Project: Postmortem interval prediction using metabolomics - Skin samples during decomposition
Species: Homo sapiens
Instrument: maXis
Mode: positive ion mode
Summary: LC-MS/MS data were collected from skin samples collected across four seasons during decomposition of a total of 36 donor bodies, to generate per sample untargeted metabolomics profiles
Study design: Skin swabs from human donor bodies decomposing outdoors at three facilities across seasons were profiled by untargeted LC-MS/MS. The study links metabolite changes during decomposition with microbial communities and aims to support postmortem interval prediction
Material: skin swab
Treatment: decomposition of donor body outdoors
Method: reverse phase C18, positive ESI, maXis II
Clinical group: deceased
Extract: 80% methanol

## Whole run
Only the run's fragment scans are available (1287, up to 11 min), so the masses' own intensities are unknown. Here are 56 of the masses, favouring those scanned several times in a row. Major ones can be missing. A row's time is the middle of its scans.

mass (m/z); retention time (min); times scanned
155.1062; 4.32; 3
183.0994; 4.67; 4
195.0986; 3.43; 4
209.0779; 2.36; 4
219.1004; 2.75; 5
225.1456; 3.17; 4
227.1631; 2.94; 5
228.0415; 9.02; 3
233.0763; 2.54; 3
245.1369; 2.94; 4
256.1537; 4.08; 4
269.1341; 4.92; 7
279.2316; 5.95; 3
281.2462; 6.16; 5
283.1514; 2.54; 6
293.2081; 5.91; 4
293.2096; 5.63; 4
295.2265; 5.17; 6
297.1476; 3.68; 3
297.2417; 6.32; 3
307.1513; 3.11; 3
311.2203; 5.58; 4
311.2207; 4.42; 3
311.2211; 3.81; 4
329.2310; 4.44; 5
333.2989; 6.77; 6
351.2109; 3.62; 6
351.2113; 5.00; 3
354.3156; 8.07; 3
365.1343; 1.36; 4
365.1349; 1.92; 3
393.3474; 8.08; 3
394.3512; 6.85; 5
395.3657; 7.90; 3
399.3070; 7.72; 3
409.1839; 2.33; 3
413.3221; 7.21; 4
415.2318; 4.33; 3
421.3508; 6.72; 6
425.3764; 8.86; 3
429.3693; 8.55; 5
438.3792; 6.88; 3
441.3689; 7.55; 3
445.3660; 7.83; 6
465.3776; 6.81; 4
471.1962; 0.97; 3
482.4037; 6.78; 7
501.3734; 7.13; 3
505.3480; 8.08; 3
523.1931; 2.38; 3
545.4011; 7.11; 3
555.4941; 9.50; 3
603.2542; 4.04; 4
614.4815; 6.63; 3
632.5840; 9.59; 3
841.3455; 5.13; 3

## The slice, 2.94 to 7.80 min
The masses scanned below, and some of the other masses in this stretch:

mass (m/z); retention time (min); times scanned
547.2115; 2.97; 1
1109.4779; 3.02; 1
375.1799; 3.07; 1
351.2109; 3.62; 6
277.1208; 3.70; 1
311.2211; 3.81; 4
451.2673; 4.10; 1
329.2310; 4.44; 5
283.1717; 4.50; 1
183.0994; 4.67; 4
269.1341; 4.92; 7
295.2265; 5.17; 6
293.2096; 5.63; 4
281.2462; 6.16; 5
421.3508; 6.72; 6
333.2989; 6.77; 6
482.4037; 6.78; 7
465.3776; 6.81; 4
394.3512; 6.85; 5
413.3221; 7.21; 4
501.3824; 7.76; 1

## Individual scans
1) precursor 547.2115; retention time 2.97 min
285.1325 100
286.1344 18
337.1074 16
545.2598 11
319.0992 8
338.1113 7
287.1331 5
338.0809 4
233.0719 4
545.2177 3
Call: Ion formula probably C26H36NaO11+. Another ion of the same compound would help confirm this.
Fragment ions: 287.1331: C10H23O9+

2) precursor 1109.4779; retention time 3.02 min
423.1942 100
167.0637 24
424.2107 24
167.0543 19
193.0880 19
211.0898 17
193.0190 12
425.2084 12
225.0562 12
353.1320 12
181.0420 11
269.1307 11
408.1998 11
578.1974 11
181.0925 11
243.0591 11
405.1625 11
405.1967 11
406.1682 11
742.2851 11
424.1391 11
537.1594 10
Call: Composition C54H77O24+; not identified further. A better scan would help confirm this.
Fragment ions: 425.2084: C29H29O3+ | 423.1942: C29H27O3+ | 405.1967: C15H33O12+ | 353.1320: C28H17+ | 269.1307: C21H17+ | 225.0562: C14H9O3+ | 193.0880: C11H13O3+ | 167.0543: C5H11O6+

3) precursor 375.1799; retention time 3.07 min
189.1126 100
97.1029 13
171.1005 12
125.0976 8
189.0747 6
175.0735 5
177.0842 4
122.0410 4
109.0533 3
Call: Ion formula probably C21H27O6+. A better scan would help confirm this.
Fragment ions: 189.1126: C9H17O4+ loss of C12H10O2 | 189.0747: C8H13O5+ loss of C13H14O | 171.1005: C9H15O3+ | 125.0976: C8H13O+ | 97.1029: C7H13+

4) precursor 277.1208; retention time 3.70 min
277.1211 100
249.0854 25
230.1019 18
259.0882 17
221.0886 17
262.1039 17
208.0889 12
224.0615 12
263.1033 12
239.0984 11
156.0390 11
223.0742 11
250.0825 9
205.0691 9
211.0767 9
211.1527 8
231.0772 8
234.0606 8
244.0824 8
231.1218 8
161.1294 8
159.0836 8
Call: Ion formula probably C19H17O2+. Another ion of the same compound would help confirm this.

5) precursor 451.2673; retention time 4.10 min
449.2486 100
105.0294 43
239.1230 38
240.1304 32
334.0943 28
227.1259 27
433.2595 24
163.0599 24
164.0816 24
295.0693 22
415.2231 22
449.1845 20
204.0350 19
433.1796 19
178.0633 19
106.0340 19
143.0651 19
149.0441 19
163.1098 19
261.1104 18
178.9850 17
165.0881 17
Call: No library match. No confident formula. Mass differences fit H2O to 433.2595.

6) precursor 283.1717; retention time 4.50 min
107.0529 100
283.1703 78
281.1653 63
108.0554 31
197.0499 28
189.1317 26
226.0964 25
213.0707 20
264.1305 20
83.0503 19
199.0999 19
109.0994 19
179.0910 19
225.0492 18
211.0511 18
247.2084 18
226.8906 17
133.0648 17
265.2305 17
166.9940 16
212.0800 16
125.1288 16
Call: Ion formula probably C19H23O2+. A better scan would help confirm this. Much of the strong signal is not assigned to this ion.

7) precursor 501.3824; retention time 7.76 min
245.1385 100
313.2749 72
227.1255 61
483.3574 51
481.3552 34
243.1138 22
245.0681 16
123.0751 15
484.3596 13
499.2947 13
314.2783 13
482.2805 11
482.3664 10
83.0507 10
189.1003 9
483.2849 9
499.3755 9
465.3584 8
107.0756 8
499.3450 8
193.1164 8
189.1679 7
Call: Ion formula probably C28H53O7+.
Fragment ions: 465.3584: C28H49O5+ loss of 2 H2O | 313.2749: C19H37O3+ loss of C9H16O4 | 245.1385: C12H21O5+ | 227.1255: C12H19O4+ | 83.0507: C5H7O+

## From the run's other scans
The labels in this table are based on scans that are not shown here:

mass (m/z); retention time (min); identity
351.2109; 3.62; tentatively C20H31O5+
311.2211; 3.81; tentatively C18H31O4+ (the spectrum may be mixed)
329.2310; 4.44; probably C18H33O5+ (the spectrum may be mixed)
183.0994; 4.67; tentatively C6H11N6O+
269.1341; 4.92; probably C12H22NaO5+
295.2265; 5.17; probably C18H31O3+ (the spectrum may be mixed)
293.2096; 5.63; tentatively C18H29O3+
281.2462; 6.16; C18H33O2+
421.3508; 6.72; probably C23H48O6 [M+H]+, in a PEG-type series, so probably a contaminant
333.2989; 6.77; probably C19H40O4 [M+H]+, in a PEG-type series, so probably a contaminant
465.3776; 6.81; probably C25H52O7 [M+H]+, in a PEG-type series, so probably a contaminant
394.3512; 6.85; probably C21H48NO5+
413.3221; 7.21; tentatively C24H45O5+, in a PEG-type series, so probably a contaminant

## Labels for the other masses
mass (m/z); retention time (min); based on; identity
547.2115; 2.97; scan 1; tentatively C26H36NaO11+
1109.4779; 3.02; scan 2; probably C54H77O24+
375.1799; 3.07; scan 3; tentatively C21H27O6+
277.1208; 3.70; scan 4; tentatively C19H17O2+
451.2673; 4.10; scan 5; unknown
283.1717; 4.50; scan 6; tentatively C19H23O2+ (the spectrum may be mixed)
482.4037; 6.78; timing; probably [M+NH4]+ of the molecule that gives 465.3776 (C25H52O7), in a PEG-type series, so probably a contaminant
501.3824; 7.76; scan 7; tentatively C28H53O7+

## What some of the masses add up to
- At 6.81 min, 2 masses probably come from one molecule, C25H52O7, in a PEG-type series, so probably a contaminant: 465.3776 [M+H]+ and 482.4037 [M+NH4]+.